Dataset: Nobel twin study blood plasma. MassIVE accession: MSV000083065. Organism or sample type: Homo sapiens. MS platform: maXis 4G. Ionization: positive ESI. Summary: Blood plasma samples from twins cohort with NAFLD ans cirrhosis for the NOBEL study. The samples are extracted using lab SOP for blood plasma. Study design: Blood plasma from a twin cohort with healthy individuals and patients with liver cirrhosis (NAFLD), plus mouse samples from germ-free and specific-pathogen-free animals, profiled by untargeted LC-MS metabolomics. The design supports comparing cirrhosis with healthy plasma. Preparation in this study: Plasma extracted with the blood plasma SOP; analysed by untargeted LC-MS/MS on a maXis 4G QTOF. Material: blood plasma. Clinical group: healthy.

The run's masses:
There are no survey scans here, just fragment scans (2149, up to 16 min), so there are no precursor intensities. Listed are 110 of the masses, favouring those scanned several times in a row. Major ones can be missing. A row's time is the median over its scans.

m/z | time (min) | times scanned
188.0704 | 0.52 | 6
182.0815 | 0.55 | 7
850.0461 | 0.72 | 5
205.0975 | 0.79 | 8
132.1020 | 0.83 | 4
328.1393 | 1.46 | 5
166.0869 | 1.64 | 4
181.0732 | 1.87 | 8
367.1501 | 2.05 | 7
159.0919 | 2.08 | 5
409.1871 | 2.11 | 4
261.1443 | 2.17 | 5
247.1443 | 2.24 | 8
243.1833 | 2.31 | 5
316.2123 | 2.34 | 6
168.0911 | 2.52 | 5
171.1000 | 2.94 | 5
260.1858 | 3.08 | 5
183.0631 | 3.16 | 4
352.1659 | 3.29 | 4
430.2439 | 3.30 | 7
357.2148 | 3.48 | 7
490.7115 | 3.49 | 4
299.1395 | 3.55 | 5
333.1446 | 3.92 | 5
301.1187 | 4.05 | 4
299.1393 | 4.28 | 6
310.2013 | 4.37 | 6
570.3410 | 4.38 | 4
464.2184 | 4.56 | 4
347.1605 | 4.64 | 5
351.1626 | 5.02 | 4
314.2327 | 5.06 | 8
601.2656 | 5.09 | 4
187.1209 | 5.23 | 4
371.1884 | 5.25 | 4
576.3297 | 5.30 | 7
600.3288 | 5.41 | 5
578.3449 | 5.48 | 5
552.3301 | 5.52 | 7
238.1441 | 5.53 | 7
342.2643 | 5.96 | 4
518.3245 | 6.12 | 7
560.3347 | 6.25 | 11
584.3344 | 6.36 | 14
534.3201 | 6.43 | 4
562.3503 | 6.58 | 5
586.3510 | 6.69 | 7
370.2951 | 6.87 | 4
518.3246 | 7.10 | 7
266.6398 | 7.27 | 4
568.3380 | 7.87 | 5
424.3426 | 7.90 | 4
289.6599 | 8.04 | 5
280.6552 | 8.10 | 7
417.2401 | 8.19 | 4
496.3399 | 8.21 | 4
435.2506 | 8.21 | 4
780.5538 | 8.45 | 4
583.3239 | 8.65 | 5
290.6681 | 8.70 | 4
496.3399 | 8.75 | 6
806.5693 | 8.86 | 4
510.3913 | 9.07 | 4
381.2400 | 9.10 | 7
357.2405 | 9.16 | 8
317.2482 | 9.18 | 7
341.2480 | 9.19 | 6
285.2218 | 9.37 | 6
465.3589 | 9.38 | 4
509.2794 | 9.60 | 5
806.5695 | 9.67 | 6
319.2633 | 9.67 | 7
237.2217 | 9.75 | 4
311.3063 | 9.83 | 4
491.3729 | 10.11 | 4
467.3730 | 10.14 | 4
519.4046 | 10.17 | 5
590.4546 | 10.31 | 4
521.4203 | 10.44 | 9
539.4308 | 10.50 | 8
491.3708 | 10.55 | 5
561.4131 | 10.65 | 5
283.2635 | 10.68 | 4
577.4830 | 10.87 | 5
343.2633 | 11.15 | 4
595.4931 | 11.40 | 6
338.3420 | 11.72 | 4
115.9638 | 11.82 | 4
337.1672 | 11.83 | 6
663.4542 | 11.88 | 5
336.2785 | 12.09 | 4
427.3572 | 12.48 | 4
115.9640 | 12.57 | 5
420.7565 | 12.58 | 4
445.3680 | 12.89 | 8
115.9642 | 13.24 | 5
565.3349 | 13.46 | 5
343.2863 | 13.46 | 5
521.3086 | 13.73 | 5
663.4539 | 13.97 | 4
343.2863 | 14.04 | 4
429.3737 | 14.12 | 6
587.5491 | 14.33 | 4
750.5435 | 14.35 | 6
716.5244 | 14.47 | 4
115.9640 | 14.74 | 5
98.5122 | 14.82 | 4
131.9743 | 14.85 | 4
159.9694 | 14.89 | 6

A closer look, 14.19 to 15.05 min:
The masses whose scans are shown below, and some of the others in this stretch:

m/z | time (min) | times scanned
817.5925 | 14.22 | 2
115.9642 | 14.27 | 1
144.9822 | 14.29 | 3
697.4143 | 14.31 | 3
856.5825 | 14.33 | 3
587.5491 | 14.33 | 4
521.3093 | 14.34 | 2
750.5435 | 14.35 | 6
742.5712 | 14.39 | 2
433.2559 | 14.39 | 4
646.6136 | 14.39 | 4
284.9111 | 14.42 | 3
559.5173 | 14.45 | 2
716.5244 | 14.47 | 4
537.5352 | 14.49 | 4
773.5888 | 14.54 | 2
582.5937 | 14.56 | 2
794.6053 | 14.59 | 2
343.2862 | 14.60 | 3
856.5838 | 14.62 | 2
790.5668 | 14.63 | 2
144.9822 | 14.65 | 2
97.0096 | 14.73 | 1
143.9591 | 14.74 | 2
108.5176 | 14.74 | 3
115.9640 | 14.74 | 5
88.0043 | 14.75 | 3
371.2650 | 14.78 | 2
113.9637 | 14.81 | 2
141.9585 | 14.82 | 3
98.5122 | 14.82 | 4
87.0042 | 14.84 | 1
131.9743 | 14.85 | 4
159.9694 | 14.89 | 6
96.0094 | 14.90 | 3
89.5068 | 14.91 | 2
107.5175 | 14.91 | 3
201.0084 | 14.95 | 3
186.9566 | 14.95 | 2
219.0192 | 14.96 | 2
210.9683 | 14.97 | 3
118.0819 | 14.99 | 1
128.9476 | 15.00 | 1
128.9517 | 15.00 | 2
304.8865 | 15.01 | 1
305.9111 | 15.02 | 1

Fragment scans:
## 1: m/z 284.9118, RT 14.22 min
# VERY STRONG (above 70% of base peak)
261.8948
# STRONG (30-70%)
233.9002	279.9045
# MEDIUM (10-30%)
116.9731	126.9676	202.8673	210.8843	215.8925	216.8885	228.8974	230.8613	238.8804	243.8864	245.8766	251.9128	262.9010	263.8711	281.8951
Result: Likely inorganic or metal-containing ion.

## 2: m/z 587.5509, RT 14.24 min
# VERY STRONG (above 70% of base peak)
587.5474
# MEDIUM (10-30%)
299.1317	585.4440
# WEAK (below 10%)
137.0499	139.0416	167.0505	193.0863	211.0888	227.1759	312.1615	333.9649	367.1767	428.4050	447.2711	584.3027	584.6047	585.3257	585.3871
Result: Tentative composition C36H72N2NaO2+. Another ion of the same compound would help confirm this.

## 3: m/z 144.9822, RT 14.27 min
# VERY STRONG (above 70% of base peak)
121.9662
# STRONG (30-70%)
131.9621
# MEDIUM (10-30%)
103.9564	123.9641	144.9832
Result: Likely inorganic or metal-containing ion.

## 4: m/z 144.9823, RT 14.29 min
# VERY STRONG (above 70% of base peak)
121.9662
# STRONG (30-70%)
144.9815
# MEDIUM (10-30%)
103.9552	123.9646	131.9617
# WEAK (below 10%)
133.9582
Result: Likely inorganic or metal-containing ion.

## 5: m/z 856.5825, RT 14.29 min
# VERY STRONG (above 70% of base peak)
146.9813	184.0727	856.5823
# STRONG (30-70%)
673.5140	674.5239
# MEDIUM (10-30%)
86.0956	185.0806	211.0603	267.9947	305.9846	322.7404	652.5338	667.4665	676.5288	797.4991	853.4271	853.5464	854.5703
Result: Tentative composition C48H84NNaO8P+. Likely class: Glycerophospholipids.
Annotated peaks: 86.0956 C5H12N+; 146.9813 C2H5NaO4P+; 185.0806 C9H13O4+; 211.0603 C10H11O5+; 667.4665 C36H69NaO7P+ loss of C12H15NO; 673.5140 C36H75NaO7P+ loss of C12H9NO; 674.5239 C39H74NNaO4P+ loss of C9H10O4; 856.5823 C48H84NNaO8P+ precursor

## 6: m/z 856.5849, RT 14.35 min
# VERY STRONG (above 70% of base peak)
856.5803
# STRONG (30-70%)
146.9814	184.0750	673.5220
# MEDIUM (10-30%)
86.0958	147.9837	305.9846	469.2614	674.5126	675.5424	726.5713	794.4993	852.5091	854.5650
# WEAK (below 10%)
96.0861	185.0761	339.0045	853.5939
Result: A weak lead: PC 42:8;O, C50H84NO9P, [M+H-H2O]+.

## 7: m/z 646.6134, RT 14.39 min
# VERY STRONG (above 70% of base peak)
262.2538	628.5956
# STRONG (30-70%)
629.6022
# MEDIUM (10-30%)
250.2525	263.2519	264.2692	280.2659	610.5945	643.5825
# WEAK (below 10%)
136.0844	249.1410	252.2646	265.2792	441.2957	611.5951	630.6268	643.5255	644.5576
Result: Ion C42H80NO3+, likely [M+H]+ of C42H79NO3; structure open.

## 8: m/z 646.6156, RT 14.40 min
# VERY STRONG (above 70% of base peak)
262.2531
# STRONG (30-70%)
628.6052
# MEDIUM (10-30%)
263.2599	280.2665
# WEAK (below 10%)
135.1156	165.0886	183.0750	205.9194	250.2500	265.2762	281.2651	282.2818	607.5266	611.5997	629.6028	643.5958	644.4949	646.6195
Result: Ion C42H80NO3+, likely [M+H]+ of C42H79NO3; structure open. A better scan would help confirm this.
Annotated peaks: 262.2531 C18H32N+; 646.6195 C42H80NO3+ precursor

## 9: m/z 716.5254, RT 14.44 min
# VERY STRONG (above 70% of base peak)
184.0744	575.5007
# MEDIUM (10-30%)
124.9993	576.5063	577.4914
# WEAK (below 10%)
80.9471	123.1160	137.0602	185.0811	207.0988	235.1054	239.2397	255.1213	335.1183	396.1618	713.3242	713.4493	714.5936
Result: Composition C39H75NO8P+; not identified further. A better scan would help confirm this.

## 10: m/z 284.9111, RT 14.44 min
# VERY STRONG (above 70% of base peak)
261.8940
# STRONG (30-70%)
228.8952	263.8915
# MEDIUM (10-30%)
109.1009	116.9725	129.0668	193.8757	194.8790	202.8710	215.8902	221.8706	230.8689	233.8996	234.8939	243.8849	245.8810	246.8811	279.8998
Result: Likely inorganic or metal-containing ion.

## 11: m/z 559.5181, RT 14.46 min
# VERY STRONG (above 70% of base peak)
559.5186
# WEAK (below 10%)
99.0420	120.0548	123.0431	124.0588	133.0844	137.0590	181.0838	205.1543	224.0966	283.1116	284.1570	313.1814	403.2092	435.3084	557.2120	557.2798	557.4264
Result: Tentative composition C34H68N2NaO2+. Another ion of the same compound would help confirm this.

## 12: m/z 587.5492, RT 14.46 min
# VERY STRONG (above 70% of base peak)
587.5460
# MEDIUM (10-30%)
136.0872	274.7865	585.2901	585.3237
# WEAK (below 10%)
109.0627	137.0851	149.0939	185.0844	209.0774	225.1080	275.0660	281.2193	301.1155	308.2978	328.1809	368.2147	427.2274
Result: Tentative composition C36H72N2NaO2+. Another ion of the same compound would help confirm this.

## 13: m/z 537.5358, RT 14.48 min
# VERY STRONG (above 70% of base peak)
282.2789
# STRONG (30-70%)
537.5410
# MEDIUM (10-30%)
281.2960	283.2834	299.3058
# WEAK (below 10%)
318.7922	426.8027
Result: [M+H]+ of C34H68N2O2; a weak lead is N-[2-(hexadecanoylamino)ethyl]hexadecanamide, CCCCCCCCCCCCCCCC(=O)NCCNC(=O)CCCCCCCCCCCCCCC or something close to it. Likely class: Fatty Acyls.
Annotated peaks: 281.2960 C18H37N2+; 282.2789 C18H36NO+; 299.3058 C18H39N2O+; 537.5410 C34H69N2O2+ precursor

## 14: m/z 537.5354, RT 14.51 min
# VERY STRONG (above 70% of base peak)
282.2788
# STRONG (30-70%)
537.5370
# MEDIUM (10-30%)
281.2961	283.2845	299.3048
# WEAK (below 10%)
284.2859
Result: [M+H]+ of C34H68N2O2; a weak lead is N-[2-(hexadecanoylamino)ethyl]hexadecanamide, CCCCCCCCCCCCCCCC(=O)NCCNC(=O)CCCCCCCCCCCCCCC or something close to it. Likely class: Fatty Acyls.
Annotated peaks: 281.2961 C18H37N2+; 282.2788 C18H36NO+; 299.3048 C18H39N2O+; 537.5370 C34H69N2O2+ precursor

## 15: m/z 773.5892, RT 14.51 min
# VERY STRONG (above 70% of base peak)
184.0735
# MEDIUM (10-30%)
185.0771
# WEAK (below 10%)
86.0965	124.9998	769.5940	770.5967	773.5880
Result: Tentative composition C43H83NO8P+.

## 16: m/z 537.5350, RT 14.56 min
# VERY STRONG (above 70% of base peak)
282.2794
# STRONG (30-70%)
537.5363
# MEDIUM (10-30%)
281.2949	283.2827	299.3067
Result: [M+H]+ of C34H68N2O2; a weak lead is N-[2-(hexadecanoylamino)ethyl]hexadecanamide, CCCCCCCCCCCCCCCC(=O)NCCNC(=O)CCCCCCCCCCCCCCC or something close to it. Likely class: Fatty Acyls.
Annotated peaks: 281.2949 C18H37N2+; 282.2794 C18H36NO+; 299.3067 C18H39N2O+; 537.5363 C34H69N2O2+ precursor

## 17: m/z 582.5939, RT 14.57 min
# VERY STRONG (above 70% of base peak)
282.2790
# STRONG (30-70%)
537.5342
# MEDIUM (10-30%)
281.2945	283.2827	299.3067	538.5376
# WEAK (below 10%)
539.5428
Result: [M+NH4]+ of C36H72N2O2; a weak lead is N-[2-(hexadecanoylamino)ethyl]octadecanamide, CCCCCCCCCCCCCCCCCC(=O)NCCNC(=O)CCCCCCCCCCCCCCC or something close to it.
Annotated peaks: 281.2945 C18H37N2+; 282.2790 C18H36NO+; 537.5342 C34H69N2O2+ loss of C2H7N

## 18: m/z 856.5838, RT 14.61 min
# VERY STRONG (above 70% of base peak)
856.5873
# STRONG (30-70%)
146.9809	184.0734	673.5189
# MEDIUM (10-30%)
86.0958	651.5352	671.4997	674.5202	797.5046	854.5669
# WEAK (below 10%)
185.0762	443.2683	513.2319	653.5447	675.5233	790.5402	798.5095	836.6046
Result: Tentative composition C48H84NNaO8P+. Likely class: Glycerophospholipids. A better scan would help confirm this.
Annotated peaks: 86.0958 C5H12N+; 146.9809 C2H5NaO4P+; 443.2683 C25H41NaO3P+; 651.5352 C43H71O4+; 673.5189 C45H69O4+; 790.5402 C45H77NO8P+ loss of C3H7Na; 856.5873 C48H84NNaO8P+ precursor

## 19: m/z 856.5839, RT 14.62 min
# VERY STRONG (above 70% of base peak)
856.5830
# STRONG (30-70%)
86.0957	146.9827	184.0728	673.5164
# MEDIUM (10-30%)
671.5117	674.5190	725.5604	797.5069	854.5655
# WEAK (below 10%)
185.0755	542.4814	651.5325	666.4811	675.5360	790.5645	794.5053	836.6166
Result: Tentative composition C48H84NNaO8P+. Likely class: Glycerophospholipids. A better scan would help confirm this.
Annotated peaks: 86.0957 C5H12N+; 146.9827 C2H5NaO4P+; 675.5360 C45H71O4+; 725.5604 C44H79NaO4P+ loss of C4H5NO4; 797.5069 C45H75NaO8P+ loss of C3H9N; 856.5830 C48H84NNaO8P+ precursor

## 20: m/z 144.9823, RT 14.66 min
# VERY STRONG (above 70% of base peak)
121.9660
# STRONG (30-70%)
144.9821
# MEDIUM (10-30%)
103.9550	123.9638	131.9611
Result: Likely inorganic or metal-containing ion. A better scan would help confirm this.

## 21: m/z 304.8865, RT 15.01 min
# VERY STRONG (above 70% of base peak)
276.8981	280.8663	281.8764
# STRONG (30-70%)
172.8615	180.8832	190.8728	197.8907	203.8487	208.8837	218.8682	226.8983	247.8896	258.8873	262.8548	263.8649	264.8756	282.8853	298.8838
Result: Likely inorganic or metal-containing ion.

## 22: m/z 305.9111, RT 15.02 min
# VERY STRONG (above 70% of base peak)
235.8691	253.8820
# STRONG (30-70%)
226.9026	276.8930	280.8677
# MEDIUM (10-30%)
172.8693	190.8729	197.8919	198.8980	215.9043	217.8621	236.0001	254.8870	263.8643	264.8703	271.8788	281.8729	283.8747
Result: Likely inorganic or metal-containing ion.

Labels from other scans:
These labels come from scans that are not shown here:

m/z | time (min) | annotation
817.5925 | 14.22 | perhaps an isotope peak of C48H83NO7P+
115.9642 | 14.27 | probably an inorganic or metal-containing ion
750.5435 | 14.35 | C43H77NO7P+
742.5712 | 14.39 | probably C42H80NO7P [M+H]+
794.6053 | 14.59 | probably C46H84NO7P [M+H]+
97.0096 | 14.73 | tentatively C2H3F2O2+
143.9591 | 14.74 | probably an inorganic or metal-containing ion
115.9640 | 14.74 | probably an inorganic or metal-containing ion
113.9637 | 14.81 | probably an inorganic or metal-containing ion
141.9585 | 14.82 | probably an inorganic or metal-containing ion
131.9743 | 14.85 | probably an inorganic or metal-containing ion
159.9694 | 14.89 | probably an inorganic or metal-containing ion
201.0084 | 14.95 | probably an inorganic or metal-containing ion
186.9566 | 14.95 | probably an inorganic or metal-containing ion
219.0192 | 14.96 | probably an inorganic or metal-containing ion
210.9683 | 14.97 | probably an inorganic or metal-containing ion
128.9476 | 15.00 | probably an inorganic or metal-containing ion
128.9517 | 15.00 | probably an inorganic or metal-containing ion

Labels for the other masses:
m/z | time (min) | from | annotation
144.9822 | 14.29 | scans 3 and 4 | probably an inorganic or metal-containing ion
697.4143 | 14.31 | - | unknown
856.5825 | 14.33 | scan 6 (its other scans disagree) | tentatively PC 42:8;O, C50H84NO9P [M+H-H2O]+
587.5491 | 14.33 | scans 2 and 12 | tentatively C36H72N2NaO2+
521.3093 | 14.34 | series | likely an ethoxylated polymer, one of a series 44.026 Da apart in neutral mass
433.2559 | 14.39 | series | likely an ethoxylated polymer, one of a series 44.026 Da apart in neutral mass
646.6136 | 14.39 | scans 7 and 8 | probably C42H79NO3 [M+H]+
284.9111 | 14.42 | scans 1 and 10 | probably an inorganic or metal-containing ion
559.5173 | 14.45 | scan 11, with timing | probably [M+Na]+ of the molecule that gives 537.5352 (tentatively N-[2-(hexadecanoylamino)ethyl]hexadecanamide or an isomer), usually a lab contaminant
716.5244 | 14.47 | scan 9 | probably C39H75NO8P+
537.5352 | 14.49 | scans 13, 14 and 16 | tentatively N-[2-(hexadecanoylamino)ethyl]hexadecanamide or an isomer, C34H68N2O2 [M+H]+, usually a lab contaminant
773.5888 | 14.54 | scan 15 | perhaps an isotope peak of C43H83NO8P+
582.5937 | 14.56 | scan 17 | tentatively N-[2-(hexadecanoylamino)ethyl]octadecanamide or an isomer, C36H72N2O2 [M+NH4]+, usually a lab contaminant
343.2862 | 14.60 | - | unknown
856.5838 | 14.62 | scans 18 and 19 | tentatively C48H84NNaO8P+
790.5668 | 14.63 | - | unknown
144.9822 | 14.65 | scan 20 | probably an inorganic or metal-containing ion
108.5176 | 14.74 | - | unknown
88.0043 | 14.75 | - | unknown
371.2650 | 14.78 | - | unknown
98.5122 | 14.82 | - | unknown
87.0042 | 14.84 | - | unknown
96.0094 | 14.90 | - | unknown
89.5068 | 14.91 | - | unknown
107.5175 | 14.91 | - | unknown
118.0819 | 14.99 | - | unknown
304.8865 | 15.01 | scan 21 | probably an inorganic or metal-containing ion
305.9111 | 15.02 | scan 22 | probably an inorganic or metal-containing ion

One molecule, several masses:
- At 14.49 min, 2 masses probably come from one molecule, tentatively N-[2-(hexadecanoylamino)ethyl]hexadecanamide or an isomer (C34H68N2O2), usually a lab contaminant: 537.5352 [M+H]+ and 559.5173 [M+Na]+.